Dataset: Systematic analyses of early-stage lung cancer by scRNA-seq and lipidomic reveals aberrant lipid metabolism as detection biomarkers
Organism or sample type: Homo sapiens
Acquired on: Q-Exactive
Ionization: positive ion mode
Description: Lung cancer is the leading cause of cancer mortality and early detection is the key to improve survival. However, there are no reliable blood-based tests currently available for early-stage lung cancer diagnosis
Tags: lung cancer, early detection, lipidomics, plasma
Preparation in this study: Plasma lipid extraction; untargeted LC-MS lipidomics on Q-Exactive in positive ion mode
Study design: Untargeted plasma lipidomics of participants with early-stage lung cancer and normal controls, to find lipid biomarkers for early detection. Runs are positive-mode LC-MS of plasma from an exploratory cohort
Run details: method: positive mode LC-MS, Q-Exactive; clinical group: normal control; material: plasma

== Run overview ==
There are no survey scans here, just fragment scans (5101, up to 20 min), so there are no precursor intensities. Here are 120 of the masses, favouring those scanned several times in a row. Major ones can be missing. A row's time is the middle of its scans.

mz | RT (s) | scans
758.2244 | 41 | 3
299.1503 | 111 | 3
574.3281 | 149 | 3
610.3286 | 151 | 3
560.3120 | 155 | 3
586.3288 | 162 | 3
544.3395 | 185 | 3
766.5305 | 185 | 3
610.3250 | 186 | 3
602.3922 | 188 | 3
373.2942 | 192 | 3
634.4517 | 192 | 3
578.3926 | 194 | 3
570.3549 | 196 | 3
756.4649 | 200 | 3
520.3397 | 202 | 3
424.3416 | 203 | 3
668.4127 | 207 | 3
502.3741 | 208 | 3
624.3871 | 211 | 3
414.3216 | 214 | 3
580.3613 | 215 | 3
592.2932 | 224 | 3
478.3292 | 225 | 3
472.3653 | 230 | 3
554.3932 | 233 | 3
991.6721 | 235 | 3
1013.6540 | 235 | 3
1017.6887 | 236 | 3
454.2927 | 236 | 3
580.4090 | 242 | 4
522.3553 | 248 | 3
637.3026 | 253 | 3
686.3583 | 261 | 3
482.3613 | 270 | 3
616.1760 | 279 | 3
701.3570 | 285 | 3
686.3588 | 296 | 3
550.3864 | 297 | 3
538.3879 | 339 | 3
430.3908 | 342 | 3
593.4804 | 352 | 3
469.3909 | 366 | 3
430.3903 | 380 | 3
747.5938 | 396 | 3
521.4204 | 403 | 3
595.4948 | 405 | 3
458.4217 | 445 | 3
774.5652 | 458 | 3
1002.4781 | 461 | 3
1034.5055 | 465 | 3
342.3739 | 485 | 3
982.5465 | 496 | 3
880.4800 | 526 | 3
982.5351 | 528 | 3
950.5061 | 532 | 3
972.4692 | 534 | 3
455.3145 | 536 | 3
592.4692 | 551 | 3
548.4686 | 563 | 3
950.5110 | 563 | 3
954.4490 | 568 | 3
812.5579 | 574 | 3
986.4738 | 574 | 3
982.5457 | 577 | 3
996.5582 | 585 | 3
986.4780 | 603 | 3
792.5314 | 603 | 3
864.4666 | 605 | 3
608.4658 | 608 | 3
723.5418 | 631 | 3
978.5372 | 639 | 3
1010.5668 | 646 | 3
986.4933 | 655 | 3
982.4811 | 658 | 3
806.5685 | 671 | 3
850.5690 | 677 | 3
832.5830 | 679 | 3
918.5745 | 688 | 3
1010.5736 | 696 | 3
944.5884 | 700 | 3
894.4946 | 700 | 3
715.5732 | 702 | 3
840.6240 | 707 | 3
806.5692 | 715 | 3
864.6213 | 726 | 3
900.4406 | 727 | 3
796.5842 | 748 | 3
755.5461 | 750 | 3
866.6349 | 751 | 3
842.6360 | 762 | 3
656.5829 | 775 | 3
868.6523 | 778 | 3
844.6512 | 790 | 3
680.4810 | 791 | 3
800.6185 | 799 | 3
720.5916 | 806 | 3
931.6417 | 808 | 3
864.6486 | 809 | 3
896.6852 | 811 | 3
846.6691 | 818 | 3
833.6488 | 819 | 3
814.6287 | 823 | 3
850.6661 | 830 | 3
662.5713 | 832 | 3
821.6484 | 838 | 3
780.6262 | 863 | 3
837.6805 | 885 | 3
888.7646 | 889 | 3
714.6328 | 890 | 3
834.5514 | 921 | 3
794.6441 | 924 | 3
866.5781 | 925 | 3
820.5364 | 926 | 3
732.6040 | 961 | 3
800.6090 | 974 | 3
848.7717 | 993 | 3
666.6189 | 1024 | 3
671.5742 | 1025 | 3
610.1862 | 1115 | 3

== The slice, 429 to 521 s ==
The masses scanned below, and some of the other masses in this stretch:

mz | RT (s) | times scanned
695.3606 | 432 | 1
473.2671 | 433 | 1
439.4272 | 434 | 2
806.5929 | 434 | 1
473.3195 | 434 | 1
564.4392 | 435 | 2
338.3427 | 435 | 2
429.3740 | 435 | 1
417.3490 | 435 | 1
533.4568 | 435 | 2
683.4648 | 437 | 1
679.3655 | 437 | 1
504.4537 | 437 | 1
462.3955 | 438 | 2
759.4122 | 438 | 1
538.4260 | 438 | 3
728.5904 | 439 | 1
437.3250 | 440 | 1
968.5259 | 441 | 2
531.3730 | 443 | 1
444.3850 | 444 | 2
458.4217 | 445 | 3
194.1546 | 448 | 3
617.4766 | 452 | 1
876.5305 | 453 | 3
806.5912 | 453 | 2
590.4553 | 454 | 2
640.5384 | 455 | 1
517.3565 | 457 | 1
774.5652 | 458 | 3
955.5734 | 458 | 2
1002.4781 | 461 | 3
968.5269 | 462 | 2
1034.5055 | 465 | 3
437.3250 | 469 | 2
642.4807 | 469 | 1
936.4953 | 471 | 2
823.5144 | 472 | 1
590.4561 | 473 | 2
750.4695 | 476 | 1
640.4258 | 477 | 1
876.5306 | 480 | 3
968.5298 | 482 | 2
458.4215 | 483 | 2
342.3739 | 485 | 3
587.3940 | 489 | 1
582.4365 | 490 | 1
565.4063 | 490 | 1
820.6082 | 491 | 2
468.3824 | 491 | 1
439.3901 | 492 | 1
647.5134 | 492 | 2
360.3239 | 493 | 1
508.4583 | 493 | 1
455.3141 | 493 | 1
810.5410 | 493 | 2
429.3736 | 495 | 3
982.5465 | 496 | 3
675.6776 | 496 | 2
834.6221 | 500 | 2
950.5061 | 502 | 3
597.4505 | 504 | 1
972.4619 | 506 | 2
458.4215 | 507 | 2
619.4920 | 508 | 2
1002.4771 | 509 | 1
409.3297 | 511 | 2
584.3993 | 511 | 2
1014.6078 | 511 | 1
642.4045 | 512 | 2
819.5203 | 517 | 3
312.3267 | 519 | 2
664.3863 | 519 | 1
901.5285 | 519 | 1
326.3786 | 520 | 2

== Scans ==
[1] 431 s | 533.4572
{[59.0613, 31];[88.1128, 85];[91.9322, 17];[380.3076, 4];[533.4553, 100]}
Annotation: Ion formula C32H62NaO4+; adduct and structure open. Another ion of the same compound would help confirm this. Some main peaks are unassigned, so the spectrum may be mixed.

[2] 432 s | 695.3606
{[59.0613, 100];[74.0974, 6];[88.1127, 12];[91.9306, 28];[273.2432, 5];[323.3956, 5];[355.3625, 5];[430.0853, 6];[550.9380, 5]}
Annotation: Low-mass fragments fit 88.1127 C5H14N+, 74.0974 C4H12N+, 59.0613 C2H7N2+.

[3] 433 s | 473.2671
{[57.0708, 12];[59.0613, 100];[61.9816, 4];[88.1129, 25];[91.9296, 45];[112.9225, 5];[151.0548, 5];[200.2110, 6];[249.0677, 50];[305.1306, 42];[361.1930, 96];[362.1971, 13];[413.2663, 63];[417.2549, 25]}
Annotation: Low-mass fragments fit 88.1129 C5H14N+, 59.0613 C2H7N2+, 57.0708 C4H9+.

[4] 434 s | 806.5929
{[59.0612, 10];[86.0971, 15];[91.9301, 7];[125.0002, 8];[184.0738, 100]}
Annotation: A weak lead: PC 35:1;O2, C43H84NO10P, [M+H]+. (p = 0.57).
Fragment ions:
  86.0971 = C5H12N+
  125.0002 = C2H6O4P+

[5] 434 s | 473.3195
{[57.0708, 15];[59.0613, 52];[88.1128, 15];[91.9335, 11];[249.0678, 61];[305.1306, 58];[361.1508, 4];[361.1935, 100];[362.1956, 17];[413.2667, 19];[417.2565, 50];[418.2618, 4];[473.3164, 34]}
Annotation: C29H46O3P+; most likely C29H45O3P as [M+H]+. No structure assigned. (p = 0.75). Likely class: Benzene and substituted derivatives. This scan alone may not settle the call.
Fragment ions:
  57.0708 = C4H9+
  249.0678 = C13H14O3P+
  305.1306 = C17H22O3P+
  361.1935 = C21H30O3P+
  417.2565 = C25H38O3P+ (loss of C4H8)
  473.3164 = precursor
Chance of each structure for C29H45O3P [M+H]+:
  bis(2,4-ditert-butylphenyl) methyl phosphite, COP(Oc1ccc(C(C)(C)C)cc1C(C)(C)C)Oc1ccc(C(C)(C)C)cc1C(C)(C)C (0.17)
  CC(C)(C)c1ccc(OP(C)(=O)Oc2ccc(C(C)(C)C)cc2C(C)(C)C)c(C(C)(C)C)c1 (0.15)
  not listed (0.68)

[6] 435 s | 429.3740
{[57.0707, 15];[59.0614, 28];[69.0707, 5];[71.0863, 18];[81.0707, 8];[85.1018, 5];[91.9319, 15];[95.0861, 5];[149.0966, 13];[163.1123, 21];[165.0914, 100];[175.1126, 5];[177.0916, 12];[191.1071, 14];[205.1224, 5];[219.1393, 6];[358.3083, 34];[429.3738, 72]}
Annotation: Best ion formula, uncertain: C29H49O2+. (p = 0.79). Likely class: Prenol lipids.
Fragment ions:
  57.0707 = C4H9+
  69.0707 = C5H9+
  71.0863 = C5H11+
  81.0707 = C6H9+
  85.1018 = C6H13+
  95.0861 = C7H11+
  149.0966 = C10H13O+
  163.1123 = C11H15O+
  165.0914 = C10H13O2+
  175.1126 = C12H15O+
  177.0916 = C11H13O2+
  191.1071 = C12H15O2+
  205.1224 = C13H17O2+
  219.1393 = C14H19O2+
  429.3738 = precursor

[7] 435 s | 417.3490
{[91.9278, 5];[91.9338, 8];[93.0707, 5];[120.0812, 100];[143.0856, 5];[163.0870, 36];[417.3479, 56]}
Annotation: Ranked ion formulas (unconfirmed): C26H45N2O2+, score 0.72. If right, neutral C26H44N2O2, [M+H]+. Assuming C26H45N2O2+: peaks explained: 163.0870 C9H11N2O+, 143.0856 C11H11+, 120.0812 C8H10N+, 93.0707 C7H9+.

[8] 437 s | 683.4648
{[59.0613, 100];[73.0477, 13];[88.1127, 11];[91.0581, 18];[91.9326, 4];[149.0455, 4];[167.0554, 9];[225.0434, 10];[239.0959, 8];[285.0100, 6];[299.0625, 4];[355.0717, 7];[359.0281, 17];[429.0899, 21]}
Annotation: Reads as siloxane background ion. (p = 0.95)

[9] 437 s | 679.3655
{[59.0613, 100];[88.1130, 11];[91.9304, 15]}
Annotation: Best ion formula, uncertain: C35H57N2O7P2+. Another ion of the same compound would help confirm this. (p = 0.52).
Fragment ions:
  59.0613 = C2H7N2+
  88.1130 = C5H14N+

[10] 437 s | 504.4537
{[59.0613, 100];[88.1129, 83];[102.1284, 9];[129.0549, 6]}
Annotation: Ranked ion formulas (unconfirmed): C31H58N3O2+, score 0.50. Low-mass fragments fit 102.1284 C6H16N+, 88.1129 C5H14N+, 59.0613 C2H7N2+.

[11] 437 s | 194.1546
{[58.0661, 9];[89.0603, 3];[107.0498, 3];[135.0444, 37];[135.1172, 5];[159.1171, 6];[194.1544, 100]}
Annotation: C12H20NO+; most likely C12H19NO as [M+H]+. No structure assigned.

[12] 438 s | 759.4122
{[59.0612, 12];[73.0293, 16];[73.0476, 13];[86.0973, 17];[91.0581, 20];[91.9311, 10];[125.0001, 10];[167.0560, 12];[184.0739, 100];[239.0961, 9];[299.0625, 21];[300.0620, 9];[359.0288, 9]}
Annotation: Low-mass fragments fit 86.0973 C5H12N+, 73.0293 C3H5O2+, 59.0612 C2H7N2+.

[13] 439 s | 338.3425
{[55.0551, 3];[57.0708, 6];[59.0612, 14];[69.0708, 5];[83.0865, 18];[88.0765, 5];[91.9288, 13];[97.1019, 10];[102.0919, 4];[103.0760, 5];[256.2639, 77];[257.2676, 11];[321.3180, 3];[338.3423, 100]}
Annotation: C22H44NO+; most likely C22H43NO as [M+H]+. No structure assigned. (p = 0.74).
Fragment ions:
  55.0551 = C4H7+
  57.0708 = C4H9+
  69.0708 = C5H9+
  83.0865 = C6H11+
  88.0765 = C4H10NO+
  97.1019 = C7H13+
  102.0919 = C5H12NO+
  256.2639 = C16H34NO+ (loss of C6H10)
  321.3180 = C22H41O+ (loss of NH3)
  338.3423 = precursor
Chance of each structure for C22H43NO [M+H]+:
  N-cyclohexylhexadecanamide, CCCCCCCCCCCCCCCC(=O)NC1CCCCC1 (0.37)
  not listed (0.63)

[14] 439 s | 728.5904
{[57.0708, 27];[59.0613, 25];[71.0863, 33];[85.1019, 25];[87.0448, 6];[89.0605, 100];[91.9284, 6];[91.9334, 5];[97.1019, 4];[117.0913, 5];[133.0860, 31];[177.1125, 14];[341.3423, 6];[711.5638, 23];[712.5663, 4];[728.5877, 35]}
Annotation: [M+NH4]+ of C38H78O11; a weak lead is CCCCCCCCCCCCCCCCCCOCCOCCOCCOCCOCCOCCOCCOCCOCCOCCO or something close to it. (p = 0.55). Likely class: Organooxygen compounds.
Fragment ions:
  57.0708 = C4H9+
  71.0863 = C5H11+
  85.1019 = C6H13+
  87.0448 = C4H7O2+
  97.1019 = C7H13+
  117.0913 = C6H13O2+
  341.3423 = C22H45O2+
  711.5638 = C38H79O11+ (loss of NH3)
  728.5877 = precursor

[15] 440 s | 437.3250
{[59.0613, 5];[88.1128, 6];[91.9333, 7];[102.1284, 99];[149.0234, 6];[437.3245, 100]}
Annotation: Low-mass fragments fit 102.1284 C6H16N+, 88.1128 C5H14N+.

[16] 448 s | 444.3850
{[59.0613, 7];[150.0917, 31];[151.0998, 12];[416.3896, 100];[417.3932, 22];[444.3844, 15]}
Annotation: Level 4: C29H49NO2 | [M+H]+.
Fragment ions:
  150.0917 = C9H12NO+
  416.3896 = C28H50NO+ (loss of CO)
  444.3844 = precursor

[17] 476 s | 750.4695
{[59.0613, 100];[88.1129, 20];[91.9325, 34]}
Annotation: Low-mass fragments fit 88.1129 C5H14N+, 59.0613 C2H7N2+.

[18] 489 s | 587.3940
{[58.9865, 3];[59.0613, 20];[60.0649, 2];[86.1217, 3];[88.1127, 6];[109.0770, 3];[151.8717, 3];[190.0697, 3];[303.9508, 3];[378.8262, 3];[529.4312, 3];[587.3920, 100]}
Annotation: Best ion formula, uncertain: C33H56NaO7+. Another ion of the same compound would help confirm this.

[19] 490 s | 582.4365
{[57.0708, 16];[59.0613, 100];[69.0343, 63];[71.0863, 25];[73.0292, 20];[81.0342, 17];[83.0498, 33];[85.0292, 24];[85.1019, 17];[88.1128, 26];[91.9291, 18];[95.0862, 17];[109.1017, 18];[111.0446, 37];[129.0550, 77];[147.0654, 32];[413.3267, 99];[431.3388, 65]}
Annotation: Best ion formula, uncertain: C33H60NO7+. (p = 0.50).
Fragment ions:
  57.0708 = C4H9+
  69.0343 = C4H5O+
  71.0863 = C5H11+
  73.0292 = C3H5O2+
  81.0342 = C5H5O+
  83.0498 = C5H7O+
  85.0292 = C4H5O2+
  85.1019 = C6H13+
  95.0862 = C7H11+
  109.1017 = C8H13+
  111.0446 = C6H7O2+
  129.0550 = C6H9O3+
  147.0654 = C6H11O4+
  413.3267 = C24H45O5+
  431.3388 = C24H47O6+

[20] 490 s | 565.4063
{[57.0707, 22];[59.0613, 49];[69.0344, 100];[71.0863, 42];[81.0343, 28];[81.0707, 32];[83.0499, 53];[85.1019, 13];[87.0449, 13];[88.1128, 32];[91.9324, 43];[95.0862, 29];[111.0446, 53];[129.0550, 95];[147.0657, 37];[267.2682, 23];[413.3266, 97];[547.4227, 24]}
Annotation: C33H57O7+; most likely C33H56O7 as [M+H]+. No structure assigned. (p = 0.82).
Fragment ions:
  57.0707 = C4H9+
  69.0344 = C4H5O+
  71.0863 = C5H11+
  81.0343 = C5H5O+
  81.0707 = C6H9+
  83.0499 = C5H7O+
  85.1019 = C6H13+
  87.0449 = C4H7O2+
  95.0862 = C7H11+
  111.0446 = C6H7O2+
  129.0550 = C6H9O3+
  147.0657 = C6H11O4+
  267.2682 = C18H35O+
  413.3266 = C24H45O5+

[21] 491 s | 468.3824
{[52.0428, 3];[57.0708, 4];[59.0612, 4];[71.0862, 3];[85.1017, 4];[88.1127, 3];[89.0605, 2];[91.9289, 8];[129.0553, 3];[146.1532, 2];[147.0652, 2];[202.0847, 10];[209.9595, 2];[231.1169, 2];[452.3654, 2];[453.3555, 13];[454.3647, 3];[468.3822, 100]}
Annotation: Low-mass fragments fit 89.0605 C4H9O2+, 88.1127 C5H14N+, 85.1017 C6H13+, 71.0862 C5H11+, 59.0612 C2H7N2+, 57.0708 C4H9+.

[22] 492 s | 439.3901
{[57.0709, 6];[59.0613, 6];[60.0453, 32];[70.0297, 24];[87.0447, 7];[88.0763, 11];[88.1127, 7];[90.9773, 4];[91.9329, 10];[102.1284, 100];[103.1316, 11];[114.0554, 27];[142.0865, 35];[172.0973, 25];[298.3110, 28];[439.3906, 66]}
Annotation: Ranked ion formulas (unconfirmed): C26H51N2O3+, score 0.89. If right, neutral C26H50N2O3, [M+H]+. Assuming C26H51N2O3+: fragment formulas: 298.3110 C19H40NO+, 172.0973 C8H14NO3+, 142.0865 C7H12NO2+, 114.0554 C5H8NO2+, 102.1284 C6H16N+, 88.1127 C5H14N+, 88.0763 C4H10NO+, 87.0447 C4H7O2+, 70.0297 C3H4NO+, 60.0453 C2H6NO+, 59.0613 C2H7N2+, 57.0709 C4H9+.

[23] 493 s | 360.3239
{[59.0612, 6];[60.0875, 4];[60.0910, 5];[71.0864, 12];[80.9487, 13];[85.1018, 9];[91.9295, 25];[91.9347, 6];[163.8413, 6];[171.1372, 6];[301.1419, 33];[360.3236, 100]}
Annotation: Ion formula C22H43NNaO+; adduct and structure open. Another ion of the same compound would help confirm this.

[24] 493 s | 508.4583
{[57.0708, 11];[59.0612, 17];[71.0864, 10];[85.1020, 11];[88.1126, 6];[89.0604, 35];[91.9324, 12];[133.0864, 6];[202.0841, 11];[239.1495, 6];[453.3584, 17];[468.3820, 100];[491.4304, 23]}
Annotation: C28H62NO6+; most likely C28H58O6 as [M+NH4]+. No structure assigned. Some main peaks are unassigned, so the spectrum may be mixed.

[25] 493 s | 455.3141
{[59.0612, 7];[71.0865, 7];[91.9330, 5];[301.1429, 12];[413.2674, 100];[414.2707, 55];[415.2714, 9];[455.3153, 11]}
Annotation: Best ion formula, uncertain: C27H44NaO4+. (p = 0.58).
Fragment ions:
  71.0865 = C5H11+
  301.1429 = C16H22NaO4+
  413.2674 = C24H38NaO4+ (loss of C3H6)
  455.3153 = precursor
Chance of each structure for C27H44O4 [M+Na]+:
  1-O-hexadecyl 2-O-propan-2-yl benzene-1,2-dicarboxylate, CCCCCCCCCCCCCCCCOC(=O)c1ccccc1C(=O)OC(C)C (0.29)
  not listed (0.71)

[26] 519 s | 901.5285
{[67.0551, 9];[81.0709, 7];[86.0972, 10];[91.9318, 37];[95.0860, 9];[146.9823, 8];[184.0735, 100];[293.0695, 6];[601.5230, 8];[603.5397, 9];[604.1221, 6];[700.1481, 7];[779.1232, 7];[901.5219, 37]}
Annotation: Low-mass fragments fit 95.0860 C7H11+, 86.0972 C5H12N+, 81.0709 C6H9+, 67.0551 C5H7+.

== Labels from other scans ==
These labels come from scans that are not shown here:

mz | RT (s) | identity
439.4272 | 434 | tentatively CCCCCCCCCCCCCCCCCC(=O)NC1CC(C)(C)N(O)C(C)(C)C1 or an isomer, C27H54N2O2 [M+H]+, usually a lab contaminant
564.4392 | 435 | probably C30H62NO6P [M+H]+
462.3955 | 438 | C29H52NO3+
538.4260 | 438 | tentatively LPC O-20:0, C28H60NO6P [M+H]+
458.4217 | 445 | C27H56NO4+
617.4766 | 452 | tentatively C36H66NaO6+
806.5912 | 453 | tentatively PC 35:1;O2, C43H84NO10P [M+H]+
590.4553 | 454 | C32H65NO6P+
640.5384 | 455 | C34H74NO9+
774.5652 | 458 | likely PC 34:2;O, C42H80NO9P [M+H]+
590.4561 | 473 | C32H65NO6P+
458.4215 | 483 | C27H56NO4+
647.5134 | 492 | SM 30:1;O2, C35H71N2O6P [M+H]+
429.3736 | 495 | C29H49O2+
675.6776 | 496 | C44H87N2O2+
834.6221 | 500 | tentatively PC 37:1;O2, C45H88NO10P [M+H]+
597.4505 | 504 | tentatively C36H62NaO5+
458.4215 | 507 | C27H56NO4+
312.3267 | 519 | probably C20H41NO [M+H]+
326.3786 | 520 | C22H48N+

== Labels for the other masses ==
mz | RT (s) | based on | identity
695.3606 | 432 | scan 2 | unknown
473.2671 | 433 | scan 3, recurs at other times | unknown (perhaps background, or a peak's tail)
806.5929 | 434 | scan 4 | tentatively PC 35:1;O2, C43H84NO10P [M+H]+
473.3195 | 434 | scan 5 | probably C29H45O3P [M+H]+
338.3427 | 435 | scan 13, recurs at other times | probably C22H43NO [M+H]+ (perhaps background, or a peak's tail)
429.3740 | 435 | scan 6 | tentatively C29H49O2+
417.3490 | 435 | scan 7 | unknown
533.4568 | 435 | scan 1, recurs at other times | probably C32H62NaO4+ (the spectrum may be mixed) (perhaps background, or a peak's tail)
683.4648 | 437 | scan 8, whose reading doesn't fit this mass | unknown
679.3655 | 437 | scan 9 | tentatively C35H57N2O7P2+
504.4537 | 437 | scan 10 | unknown
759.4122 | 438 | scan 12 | unknown
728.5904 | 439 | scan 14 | tentatively CCCCCCCCCCCCCCCCCCOCCOCCOCCOCCOCCOCCOCCOCCOCCOCCO or an isomer, C38H78O11 [M+NH4]+, usually a lab contaminant
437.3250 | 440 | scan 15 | unknown
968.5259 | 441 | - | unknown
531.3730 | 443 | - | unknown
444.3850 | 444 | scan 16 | probably C29H49NO2 [M+H]+
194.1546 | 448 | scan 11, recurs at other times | probably C12H19NO [M+H]+ (perhaps background, or a peak's tail)
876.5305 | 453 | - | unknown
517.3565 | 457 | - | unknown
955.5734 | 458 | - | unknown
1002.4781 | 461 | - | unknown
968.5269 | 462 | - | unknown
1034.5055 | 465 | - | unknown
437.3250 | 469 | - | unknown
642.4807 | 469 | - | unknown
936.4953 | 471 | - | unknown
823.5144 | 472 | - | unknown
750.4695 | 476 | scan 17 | unknown
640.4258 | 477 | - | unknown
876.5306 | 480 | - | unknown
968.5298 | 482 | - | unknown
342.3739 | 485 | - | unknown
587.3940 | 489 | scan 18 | tentatively C33H56NaO7+
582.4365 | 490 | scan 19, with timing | probably [M+NH4]+ of the molecule that gives 565.4063 (C33H56O7)
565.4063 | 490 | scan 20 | probably C33H56O7 [M+H]+
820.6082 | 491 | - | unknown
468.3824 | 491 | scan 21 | unknown
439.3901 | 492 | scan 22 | unknown
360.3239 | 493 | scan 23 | probably C22H43NNaO+
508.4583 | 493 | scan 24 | probably C28H58O6 [M+NH4]+ (the spectrum may be mixed)
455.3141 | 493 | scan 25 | tentatively C27H44NaO4+
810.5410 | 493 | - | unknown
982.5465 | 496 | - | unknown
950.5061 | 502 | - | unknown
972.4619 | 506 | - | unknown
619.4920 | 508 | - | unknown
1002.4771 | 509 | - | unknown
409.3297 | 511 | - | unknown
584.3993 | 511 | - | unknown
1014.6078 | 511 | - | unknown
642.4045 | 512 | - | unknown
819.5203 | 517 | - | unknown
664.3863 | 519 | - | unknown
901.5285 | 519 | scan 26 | unknown

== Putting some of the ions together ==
- At 490 s, 2 masses probably come from one molecule, C33H56O7: 565.4063 [M+H]+ and 582.4365 [M+NH4]+.